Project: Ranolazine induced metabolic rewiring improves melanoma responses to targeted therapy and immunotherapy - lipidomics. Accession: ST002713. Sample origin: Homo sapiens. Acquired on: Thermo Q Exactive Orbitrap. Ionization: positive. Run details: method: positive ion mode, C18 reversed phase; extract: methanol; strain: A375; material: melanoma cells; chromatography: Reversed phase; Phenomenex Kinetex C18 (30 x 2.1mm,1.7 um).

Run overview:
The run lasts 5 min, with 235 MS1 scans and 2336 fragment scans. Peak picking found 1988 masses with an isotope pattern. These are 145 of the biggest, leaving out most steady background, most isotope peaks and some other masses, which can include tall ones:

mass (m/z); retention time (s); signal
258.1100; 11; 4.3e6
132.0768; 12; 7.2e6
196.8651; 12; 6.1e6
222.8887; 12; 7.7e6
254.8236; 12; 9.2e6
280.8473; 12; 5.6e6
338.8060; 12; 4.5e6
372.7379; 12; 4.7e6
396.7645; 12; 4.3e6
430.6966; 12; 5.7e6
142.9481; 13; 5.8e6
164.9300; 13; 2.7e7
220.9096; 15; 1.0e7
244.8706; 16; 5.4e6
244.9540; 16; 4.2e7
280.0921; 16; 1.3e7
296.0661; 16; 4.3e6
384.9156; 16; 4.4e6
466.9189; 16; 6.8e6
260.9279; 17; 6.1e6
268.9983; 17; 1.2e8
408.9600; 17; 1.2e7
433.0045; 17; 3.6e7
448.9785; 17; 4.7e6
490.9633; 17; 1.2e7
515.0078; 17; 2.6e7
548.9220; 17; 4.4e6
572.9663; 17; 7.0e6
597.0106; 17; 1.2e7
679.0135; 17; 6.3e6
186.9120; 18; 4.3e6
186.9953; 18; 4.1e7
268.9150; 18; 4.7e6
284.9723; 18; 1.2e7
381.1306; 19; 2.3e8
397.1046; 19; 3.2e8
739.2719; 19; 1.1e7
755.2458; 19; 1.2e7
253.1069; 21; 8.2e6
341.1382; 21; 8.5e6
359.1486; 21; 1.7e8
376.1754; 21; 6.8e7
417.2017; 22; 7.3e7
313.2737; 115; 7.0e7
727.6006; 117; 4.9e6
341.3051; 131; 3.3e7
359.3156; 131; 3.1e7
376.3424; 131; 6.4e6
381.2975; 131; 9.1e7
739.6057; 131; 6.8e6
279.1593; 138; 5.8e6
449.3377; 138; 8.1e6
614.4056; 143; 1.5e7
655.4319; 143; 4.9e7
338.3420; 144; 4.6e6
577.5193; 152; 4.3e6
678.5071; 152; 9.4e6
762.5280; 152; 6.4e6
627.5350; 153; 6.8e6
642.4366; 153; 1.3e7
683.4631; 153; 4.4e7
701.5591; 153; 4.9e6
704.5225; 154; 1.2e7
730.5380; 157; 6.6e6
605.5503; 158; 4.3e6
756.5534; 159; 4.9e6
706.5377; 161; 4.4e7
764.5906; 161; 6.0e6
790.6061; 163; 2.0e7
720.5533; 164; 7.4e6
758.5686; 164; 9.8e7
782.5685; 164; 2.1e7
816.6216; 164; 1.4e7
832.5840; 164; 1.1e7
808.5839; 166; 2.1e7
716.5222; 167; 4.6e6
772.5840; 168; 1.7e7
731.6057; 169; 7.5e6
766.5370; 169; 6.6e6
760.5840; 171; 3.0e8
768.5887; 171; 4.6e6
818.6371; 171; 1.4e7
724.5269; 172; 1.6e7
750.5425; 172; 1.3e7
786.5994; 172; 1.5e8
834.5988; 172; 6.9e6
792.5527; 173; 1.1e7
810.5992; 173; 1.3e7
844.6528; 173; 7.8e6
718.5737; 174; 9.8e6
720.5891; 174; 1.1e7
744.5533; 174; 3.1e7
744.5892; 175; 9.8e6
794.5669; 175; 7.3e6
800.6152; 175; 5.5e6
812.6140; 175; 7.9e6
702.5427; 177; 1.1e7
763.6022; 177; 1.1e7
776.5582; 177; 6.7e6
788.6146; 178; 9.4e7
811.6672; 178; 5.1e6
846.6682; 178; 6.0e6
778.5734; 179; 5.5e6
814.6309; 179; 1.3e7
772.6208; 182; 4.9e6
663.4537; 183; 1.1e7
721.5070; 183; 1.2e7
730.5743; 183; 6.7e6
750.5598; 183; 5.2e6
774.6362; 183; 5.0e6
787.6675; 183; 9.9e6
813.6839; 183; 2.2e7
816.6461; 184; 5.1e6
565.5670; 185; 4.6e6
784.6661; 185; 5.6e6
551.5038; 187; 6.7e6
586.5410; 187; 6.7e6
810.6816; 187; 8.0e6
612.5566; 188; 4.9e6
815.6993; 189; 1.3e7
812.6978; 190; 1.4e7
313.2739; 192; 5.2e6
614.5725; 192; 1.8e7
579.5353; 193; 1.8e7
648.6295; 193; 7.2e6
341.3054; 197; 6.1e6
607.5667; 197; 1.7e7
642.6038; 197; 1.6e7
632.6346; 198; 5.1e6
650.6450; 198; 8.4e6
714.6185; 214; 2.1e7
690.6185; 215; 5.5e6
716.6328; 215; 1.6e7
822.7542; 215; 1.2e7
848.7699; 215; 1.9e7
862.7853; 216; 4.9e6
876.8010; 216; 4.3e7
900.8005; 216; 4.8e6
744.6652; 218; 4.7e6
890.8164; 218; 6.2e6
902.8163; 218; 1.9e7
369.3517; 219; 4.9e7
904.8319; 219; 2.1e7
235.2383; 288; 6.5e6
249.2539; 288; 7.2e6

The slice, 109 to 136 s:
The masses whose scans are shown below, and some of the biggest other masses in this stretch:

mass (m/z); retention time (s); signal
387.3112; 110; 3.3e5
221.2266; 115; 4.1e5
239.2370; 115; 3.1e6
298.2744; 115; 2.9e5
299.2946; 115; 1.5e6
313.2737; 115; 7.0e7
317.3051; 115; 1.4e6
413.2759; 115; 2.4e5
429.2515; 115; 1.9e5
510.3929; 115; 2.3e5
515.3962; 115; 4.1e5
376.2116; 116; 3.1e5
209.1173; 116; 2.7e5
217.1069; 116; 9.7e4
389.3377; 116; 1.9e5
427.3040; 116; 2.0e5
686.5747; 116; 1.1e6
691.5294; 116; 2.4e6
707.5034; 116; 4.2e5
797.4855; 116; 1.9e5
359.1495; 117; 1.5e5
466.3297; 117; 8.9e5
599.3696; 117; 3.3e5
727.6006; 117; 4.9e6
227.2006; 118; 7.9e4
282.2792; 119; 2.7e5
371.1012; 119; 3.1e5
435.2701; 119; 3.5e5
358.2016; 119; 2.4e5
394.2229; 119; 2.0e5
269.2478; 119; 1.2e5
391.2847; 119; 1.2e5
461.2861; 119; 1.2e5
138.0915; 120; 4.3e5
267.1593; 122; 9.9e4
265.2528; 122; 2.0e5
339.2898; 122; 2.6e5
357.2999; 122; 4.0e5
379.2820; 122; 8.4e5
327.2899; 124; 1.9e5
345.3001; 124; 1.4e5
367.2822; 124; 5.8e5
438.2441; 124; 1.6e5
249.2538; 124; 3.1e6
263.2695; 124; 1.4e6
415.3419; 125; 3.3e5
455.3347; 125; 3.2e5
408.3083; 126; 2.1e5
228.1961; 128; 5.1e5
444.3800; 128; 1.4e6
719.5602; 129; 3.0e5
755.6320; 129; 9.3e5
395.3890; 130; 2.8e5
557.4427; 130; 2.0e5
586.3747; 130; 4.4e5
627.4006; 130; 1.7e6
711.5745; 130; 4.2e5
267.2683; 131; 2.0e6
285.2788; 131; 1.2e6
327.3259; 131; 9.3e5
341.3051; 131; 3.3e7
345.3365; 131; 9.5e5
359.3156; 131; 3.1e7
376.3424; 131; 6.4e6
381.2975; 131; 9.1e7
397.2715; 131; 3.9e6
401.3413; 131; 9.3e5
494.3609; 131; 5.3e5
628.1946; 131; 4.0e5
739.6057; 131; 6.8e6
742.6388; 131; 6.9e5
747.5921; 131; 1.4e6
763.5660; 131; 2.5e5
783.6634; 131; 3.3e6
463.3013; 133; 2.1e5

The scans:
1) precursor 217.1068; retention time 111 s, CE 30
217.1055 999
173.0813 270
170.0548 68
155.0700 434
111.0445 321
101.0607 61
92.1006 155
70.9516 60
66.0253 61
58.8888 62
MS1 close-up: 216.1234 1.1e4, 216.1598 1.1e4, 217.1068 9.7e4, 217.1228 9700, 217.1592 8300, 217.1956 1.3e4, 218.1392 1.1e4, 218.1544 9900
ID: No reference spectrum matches. Formula: undetermined. By mass alone: 111.0445 C6H7O2+, 101.0607 C5H9O2+.

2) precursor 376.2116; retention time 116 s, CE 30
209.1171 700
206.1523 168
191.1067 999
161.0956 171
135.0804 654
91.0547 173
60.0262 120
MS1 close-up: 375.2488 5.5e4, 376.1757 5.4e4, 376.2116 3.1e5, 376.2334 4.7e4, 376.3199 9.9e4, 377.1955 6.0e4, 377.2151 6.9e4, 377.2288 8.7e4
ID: Tentatively Bisphenol A (2,3-dihydroxypropyl) glycidyl ether, CC(C)(c1ccc(OCC(O)CO)cc1)c1ccc(OCC2CO2)cc1 (C21H26O5, [M+NH4]+). Likely class: Benzene and substituted derivatives. A better scan would help confirm this.
Fragment ions:
91.0547 C7H7+
135.0804 C9H11O+
191.1067 C12H15O2+ (loss of C9H15NO3)
Structure candidates for C21H26O5 [M+NH4]+, most likely first:
Bisphenol A (2,3-dihydroxypropyl) glycidyl ether, CC(C)(c1ccc(OCC(O)CO)cc1)c1ccc(OCC2CO2)cc1 (0.53)
none of these (0.47)

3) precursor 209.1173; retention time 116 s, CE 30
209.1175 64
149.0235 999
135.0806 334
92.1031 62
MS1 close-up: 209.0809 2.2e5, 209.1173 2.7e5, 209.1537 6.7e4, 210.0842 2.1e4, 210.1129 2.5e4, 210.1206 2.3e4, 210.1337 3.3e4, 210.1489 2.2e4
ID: Composition C12H17O3+; not identified further. May be an in-source fragment. Much of the strong signal is not assigned to this ion. The spectrum may be mixed.

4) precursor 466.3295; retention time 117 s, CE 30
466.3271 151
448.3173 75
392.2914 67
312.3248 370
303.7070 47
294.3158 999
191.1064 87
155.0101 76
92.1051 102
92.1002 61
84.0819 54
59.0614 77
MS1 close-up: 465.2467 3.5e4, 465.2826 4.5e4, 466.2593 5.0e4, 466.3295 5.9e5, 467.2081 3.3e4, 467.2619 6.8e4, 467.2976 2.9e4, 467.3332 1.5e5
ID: Tentative composition C23H49NO6P+. A better scan would help confirm this.

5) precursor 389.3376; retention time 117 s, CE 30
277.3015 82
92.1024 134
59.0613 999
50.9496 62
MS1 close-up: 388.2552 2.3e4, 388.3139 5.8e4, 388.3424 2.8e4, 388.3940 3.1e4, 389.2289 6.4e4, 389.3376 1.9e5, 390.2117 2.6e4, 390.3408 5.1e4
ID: Composition C21H45N2O4+; not identified further. This ion alone may not settle the call.
Fragment ions:
59.0613 C2H7N2+

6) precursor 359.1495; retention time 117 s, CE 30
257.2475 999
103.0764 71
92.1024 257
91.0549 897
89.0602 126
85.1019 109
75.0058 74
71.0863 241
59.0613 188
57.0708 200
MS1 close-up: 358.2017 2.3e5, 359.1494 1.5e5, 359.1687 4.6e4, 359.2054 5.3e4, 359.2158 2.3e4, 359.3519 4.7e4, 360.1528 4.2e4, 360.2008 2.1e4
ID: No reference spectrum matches. Formula: undetermined. By mass alone: 103.0764 C5H11O2+, 91.0549 C7H7+, 89.0602 C4H9O2+, 85.1019 C6H13+, 71.0863 C5H11+, 59.0613 C2H7N2+, 57.0708 C4H9+. The spectrum may be mixed.

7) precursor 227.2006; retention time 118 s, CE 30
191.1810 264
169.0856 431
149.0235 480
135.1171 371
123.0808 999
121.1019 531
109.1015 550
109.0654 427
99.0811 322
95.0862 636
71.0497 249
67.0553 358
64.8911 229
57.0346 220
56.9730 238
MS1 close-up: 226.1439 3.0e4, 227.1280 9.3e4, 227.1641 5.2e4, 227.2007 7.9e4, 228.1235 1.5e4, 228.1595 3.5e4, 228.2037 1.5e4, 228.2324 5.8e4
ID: Composition C14H27O2+; not identified further.
Fragment ions:
57.0346 C3H5O+ (loss of C11H22O)
67.0553 C5H7+ (loss of C9H20O2)
71.0497 C4H7O+ (loss of C10H20O)
95.0862 C7H11+ (loss of C7H16O2)
99.0811 C6H11O+ (loss of C8H16O)
109.0654 C7H9O+
109.1015 C8H13+ (loss of C6H14O2)
121.1019 C9H13+
123.0808 C8H11O+
191.1810 C14H23+ (loss of 2 H2O)

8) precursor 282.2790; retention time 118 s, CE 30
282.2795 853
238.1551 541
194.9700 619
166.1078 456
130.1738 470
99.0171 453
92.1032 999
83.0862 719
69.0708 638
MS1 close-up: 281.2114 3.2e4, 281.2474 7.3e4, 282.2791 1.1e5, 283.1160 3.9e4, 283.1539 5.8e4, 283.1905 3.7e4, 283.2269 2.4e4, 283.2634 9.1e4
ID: Tentative composition C18H36NO+. Much of the strong signal is not assigned to this ion.

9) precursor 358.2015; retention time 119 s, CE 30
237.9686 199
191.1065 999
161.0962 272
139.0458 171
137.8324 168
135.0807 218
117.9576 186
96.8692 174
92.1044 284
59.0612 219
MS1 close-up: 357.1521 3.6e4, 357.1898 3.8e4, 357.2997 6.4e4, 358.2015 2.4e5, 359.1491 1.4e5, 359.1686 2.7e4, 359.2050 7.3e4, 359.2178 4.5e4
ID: Composition C21H28NO4+; not identified further. A better scan would help confirm this.

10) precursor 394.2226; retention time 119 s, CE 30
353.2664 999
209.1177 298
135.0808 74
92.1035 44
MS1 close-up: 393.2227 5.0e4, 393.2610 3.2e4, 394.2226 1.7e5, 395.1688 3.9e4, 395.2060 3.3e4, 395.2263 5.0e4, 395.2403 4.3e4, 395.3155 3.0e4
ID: Composition C21H32NO6+; not identified further. Much of the strong signal is not assigned to this ion.

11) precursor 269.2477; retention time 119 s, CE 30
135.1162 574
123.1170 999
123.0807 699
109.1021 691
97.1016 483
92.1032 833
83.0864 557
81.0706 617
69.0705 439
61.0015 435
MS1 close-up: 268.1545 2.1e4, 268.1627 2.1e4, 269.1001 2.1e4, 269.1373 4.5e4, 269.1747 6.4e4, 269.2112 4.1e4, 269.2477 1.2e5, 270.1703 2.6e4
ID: Composition C17H33O2+; not identified further.
Fragment ions:
69.0705 C5H9+
81.0706 C6H9+ (loss of C11H24O2)
83.0864 C6H11+ (loss of C11H22O2)
97.1016 C7H13+ (loss of C10H20O2)
109.1021 C8H13+ (loss of C9H20O2)
123.0807 C8H11O+
123.1170 C9H15+ (loss of C8H18O2)

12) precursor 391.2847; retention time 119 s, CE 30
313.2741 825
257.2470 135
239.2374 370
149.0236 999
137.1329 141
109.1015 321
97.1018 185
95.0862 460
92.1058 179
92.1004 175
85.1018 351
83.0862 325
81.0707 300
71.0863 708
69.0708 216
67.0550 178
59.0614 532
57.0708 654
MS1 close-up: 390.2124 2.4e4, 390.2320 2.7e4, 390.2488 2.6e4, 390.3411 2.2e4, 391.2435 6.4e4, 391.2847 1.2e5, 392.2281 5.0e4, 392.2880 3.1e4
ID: Tentative composition C24H39O4+. The spectrum may be mixed.
Fragment ions:
57.0708 C4H9+
67.0550 C5H7+
69.0708 C5H9+
71.0863 C5H11+
81.0707 C6H9+
83.0862 C6H11+
85.1018 C6H13+
95.0862 C7H11+
97.1018 C7H13+
109.1015 C8H13+
137.1329 C10H17+
149.0236 C8H5O3+
239.2374 C16H31O+ (loss of C8H8O3)

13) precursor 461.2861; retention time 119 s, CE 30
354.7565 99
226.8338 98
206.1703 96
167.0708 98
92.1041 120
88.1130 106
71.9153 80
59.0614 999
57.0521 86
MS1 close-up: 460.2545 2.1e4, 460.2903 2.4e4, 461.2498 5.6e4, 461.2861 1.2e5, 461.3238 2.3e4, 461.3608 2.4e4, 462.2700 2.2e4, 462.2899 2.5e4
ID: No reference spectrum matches. Ranked ion formulas (unconfirmed): C22H41N2O8+, score 0.44. By mass alone: 88.1130 C5H14N+, 59.0614 C2H7N2+. The spectrum may be mixed.

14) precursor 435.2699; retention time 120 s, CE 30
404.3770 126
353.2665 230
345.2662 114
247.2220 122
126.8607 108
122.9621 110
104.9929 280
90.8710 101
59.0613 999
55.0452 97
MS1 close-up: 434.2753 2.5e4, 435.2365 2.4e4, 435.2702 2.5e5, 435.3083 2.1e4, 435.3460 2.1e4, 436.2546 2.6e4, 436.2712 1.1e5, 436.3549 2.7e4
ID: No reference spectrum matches. Ranked ion formulas (unconfirmed): C20H39N2O8+, score 0.12. By mass alone: 59.0613 C2H7N2+.

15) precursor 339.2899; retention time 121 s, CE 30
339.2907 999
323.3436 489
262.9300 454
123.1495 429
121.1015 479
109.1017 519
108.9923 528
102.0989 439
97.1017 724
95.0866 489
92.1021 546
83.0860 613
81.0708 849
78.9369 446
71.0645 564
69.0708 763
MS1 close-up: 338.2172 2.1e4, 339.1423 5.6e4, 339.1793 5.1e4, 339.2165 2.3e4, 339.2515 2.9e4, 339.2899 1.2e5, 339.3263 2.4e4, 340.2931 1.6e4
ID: Composition C21H39O3+; not identified further.
Fragment ions:
69.0708 C5H9+
81.0708 C6H9+
83.0860 C6H11+
95.0866 C7H11+
97.1017 C7H13+
109.1017 C8H13+
121.1015 C9H13+
339.2907 C21H39O3+ precursor
Structure candidates for C21H38O3 [M+H]+, most likely first:
Glycidyl oleate, CCCCCCCCC=CCCCCCCCC(=O)OCC1CO1 (0.16)
none of these (0.84)

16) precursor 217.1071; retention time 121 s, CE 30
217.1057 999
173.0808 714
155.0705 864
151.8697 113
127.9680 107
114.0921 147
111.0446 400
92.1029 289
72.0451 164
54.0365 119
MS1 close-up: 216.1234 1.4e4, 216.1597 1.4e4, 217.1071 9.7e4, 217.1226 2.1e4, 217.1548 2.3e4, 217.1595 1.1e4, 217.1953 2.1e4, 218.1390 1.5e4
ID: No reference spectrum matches. Formula: undetermined. By mass alone: 114.0921 C6H12NO+, 111.0446 C6H7O2+, 72.0451 C3H6NO+.

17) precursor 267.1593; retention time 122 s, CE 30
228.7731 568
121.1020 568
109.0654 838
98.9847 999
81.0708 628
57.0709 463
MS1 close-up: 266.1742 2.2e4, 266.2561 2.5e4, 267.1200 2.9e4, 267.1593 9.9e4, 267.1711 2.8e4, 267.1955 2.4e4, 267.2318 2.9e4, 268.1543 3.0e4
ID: Tentative composition C15H23O4+. The spectrum may be mixed.
Fragment ions:
57.0709 C4H9+
81.0708 C6H9+ (loss of C9H14O4)
109.0654 C7H9O+ (loss of C8H14O3)
121.1020 C9H13+ (loss of C6H10O4)
Structure candidates for C15H22O4 [M+H]+, most likely first:
Sambucinol, CC1=CC23OC4C(O)CC(C)(C4(CO)O2)C3(C)CC1 (0.12)
CCCCC=C(OC(=O)OC)C(=O)C1=CCCCC1 (0.04)
none of these (0.84)

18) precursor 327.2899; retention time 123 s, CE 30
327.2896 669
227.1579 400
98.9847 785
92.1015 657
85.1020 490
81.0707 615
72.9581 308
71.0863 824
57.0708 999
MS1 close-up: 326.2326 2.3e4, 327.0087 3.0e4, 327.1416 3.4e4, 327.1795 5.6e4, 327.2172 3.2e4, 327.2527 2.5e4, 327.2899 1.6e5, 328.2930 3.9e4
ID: Tentative composition C20H39O3+. A better scan would help confirm this. The spectrum may be mixed.
Fragment ions:
57.0708 C4H9+
71.0863 C5H11+
81.0707 C6H9+
85.1020 C6H13+
327.2896 C20H39O3+ precursor

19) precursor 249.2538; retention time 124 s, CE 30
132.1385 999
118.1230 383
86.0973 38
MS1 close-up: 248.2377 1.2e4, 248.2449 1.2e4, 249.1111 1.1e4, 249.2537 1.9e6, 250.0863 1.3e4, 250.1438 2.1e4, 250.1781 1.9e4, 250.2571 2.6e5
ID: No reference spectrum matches. Formula: undetermined. By mass alone: 132.1385 C7H18NO+, 118.1230 C6H16NO+.

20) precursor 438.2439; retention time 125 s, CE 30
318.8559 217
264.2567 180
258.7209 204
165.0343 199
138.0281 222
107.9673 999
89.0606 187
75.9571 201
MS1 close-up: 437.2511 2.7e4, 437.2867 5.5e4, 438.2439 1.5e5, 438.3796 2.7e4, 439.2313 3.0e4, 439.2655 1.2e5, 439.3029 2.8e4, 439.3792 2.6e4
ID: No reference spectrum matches. Ranked ion formulas (unconfirmed): C19H40N3O4S2+, score 0.16. By mass alone: 89.0606 C4H9O2+.

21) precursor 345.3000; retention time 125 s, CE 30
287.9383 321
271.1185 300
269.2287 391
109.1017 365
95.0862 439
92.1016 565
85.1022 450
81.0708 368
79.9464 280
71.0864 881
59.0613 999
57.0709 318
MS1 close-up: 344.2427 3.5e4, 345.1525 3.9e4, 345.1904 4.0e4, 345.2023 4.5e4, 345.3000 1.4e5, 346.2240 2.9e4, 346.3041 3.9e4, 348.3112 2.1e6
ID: Tentative composition C20H41O4+. Much of the strong signal is not assigned to this ion.

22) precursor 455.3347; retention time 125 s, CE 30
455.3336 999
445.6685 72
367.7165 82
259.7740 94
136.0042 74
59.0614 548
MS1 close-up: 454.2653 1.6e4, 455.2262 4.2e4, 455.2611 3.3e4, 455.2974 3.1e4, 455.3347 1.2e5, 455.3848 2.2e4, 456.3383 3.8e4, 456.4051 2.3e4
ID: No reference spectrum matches. Ranked ion formulas (unconfirmed): C22H43N6O4+, score 0.11. By mass alone: 59.0614 C2H7N2+. The spectrum may be mixed.

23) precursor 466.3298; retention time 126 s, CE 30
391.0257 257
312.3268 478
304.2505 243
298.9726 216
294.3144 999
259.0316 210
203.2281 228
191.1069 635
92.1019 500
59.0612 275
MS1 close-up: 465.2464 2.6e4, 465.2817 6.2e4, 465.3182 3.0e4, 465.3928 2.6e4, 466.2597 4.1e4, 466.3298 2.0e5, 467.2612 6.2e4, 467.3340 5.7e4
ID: Tentative composition C23H49NO6P+. A better scan would help confirm this.

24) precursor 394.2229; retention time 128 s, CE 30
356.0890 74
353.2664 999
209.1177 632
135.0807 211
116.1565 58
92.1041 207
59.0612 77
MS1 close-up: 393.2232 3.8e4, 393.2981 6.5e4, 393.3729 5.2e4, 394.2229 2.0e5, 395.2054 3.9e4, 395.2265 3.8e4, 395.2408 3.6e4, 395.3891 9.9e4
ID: Composition C21H32NO6+; not identified further. Much of the strong signal is not assigned to this ion.

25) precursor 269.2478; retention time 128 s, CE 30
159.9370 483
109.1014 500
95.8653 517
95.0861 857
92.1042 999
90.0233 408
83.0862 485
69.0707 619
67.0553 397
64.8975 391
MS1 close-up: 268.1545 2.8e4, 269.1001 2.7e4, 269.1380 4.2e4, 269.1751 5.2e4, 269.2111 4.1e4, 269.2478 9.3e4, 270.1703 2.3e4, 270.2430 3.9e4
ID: Tentative composition C17H33O2+. The spectrum may be mixed.
Fragment ions:
67.0553 C5H7+
69.0707 C5H9+
83.0862 C6H11+ (loss of C11H22O2)
95.0861 C7H11+ (loss of C10H22O2)
109.1014 C8H13+ (loss of C9H20O2)

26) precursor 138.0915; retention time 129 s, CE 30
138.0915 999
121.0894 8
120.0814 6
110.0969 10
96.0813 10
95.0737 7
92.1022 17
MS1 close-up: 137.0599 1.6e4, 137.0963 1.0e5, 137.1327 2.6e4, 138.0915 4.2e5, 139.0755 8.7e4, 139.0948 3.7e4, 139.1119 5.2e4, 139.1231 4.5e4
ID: Composition C8H12NO+; not identified further.
Fragment ions:
96.0813 C6H10N+ (loss of C2H2O)
110.0969 C7H12N+ (loss of CO)
120.0814 C8H10N+ (loss of H2O)
121.0894 C8H11N+•
138.0915 C8H12NO+ precursor

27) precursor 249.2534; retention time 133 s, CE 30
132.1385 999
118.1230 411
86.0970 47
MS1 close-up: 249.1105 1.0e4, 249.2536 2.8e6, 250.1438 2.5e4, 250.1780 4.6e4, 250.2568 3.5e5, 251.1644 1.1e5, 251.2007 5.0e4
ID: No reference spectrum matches. Formula: undetermined. By mass alone: 132.1385 C7H18NO+, 118.1230 C6H16NO+.

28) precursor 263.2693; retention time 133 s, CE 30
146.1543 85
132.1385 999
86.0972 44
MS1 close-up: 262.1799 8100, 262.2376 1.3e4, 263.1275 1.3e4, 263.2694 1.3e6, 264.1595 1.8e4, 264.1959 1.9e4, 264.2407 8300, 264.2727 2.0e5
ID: The ion at 132.1385 would be the monomer if this is a proton-bound dimer. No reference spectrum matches. Formula: undetermined. By mass alone: 146.1543 C8H20NO+, 132.1385 C7H18NO+.

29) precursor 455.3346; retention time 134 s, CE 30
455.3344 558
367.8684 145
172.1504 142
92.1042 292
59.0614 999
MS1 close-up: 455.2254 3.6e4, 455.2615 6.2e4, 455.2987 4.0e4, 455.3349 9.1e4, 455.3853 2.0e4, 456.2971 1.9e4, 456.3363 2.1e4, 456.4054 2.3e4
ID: Tentative composition C24H48NaO6+. This ion alone may not settle the call. Much of the strong signal is not assigned to this ion. The spectrum may be mixed.

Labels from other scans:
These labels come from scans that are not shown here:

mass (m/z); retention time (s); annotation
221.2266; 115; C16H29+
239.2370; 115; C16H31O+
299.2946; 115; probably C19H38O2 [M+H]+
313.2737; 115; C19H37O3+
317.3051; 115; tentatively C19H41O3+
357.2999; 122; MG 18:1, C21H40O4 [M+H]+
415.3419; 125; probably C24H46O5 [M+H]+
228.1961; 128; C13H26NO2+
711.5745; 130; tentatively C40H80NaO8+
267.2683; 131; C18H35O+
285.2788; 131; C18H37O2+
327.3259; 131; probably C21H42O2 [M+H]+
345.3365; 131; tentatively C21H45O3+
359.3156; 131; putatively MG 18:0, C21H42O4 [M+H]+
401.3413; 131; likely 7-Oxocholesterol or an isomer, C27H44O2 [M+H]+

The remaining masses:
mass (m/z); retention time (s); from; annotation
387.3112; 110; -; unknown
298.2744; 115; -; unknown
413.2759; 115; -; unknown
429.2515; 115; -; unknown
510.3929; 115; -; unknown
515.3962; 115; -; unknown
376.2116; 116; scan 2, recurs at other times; tentatively Bisphenol A (2,3-dihydroxypropyl) glycidyl ether, C21H26O5 [M+NH4]+, usually a lab contaminant (perhaps background, or a peak's tail)
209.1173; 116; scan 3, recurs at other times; probably C12H17O3+ (the spectrum may be mixed) (perhaps background, or a peak's tail)
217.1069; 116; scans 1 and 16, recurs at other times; unknown (perhaps background, or a peak's tail)
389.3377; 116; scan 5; probably C21H45N2O4+
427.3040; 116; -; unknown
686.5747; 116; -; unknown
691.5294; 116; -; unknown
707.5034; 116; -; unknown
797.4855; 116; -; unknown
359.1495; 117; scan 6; unknown
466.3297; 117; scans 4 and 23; tentatively C23H49NO6P+
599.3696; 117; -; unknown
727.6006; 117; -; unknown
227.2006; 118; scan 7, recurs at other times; C14H27O2+ (perhaps background, or a peak's tail)
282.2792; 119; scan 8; tentatively C18H36NO+ (the spectrum may be mixed)
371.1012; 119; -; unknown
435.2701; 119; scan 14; unknown
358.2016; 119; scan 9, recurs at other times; probably C21H28NO4+ (perhaps background, or a peak's tail)
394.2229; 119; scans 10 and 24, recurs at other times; probably C21H32NO6+ (the spectrum may be mixed) (perhaps background, or a peak's tail)
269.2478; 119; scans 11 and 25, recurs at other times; C17H33O2+ (perhaps background, or a peak's tail)
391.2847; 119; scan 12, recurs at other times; tentatively C24H39O4+ (the spectrum may be mixed) (perhaps background, or a peak's tail)
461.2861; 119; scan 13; unknown
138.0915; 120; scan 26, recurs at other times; C8H12NO+ (perhaps background, or a peak's tail)
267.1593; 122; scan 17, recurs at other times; tentatively C15H23O4+ (the spectrum may be mixed) (perhaps background, or a peak's tail)
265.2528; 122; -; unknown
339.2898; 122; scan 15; C21H39O3+
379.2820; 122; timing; probably [M+Na]+ of the molecule that gives 357.2999 (MG 18:1)
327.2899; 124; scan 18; tentatively C20H39O3+ (the spectrum may be mixed)
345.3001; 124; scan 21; tentatively C20H41O4+ (the spectrum may be mixed)
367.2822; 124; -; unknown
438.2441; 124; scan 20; unknown
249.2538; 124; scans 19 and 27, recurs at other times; unknown (perhaps background, or a peak's tail)
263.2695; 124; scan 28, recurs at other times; unknown (perhaps background, or a peak's tail)
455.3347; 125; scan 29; tentatively C24H48NaO6+ (the spectrum may be mixed)
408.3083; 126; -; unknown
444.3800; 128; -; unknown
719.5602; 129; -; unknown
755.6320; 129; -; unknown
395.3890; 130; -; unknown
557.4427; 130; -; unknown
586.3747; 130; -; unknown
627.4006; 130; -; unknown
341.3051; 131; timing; probably [M+H-H2O]+ of the molecule that gives 359.3156 (putatively MG 18:0)
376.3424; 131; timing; probably [M+NH4]+ of the molecule that gives 359.3156 (putatively MG 18:0)
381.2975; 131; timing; probably [M+Na]+ of the molecule that gives 359.3156 (putatively MG 18:0)
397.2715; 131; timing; probably [M+K]+ of the molecule that gives 359.3156 (putatively MG 18:0)
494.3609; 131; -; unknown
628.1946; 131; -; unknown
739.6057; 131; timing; probably [2M+Na]+ of the molecule that gives 359.3156 (putatively MG 18:0)
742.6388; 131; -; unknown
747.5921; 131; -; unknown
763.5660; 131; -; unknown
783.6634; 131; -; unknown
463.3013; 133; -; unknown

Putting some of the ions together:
- At 122 s, 2 masses probably come from one molecule, MG 18:1 (C21H40O4): 357.2999 [M+H]+ and 379.2820 [M+Na]+.
- At 131 s, 6 masses probably come from one molecule, putatively MG 18:0 (C21H42O4): 359.3156 [M+H]+, 381.2975 [M+Na]+, 376.3424 [M+NH4]+, 397.2715 [M+K]+, 341.3051 [M+H-H2O]+ and 739.6057 [2M+Na]+.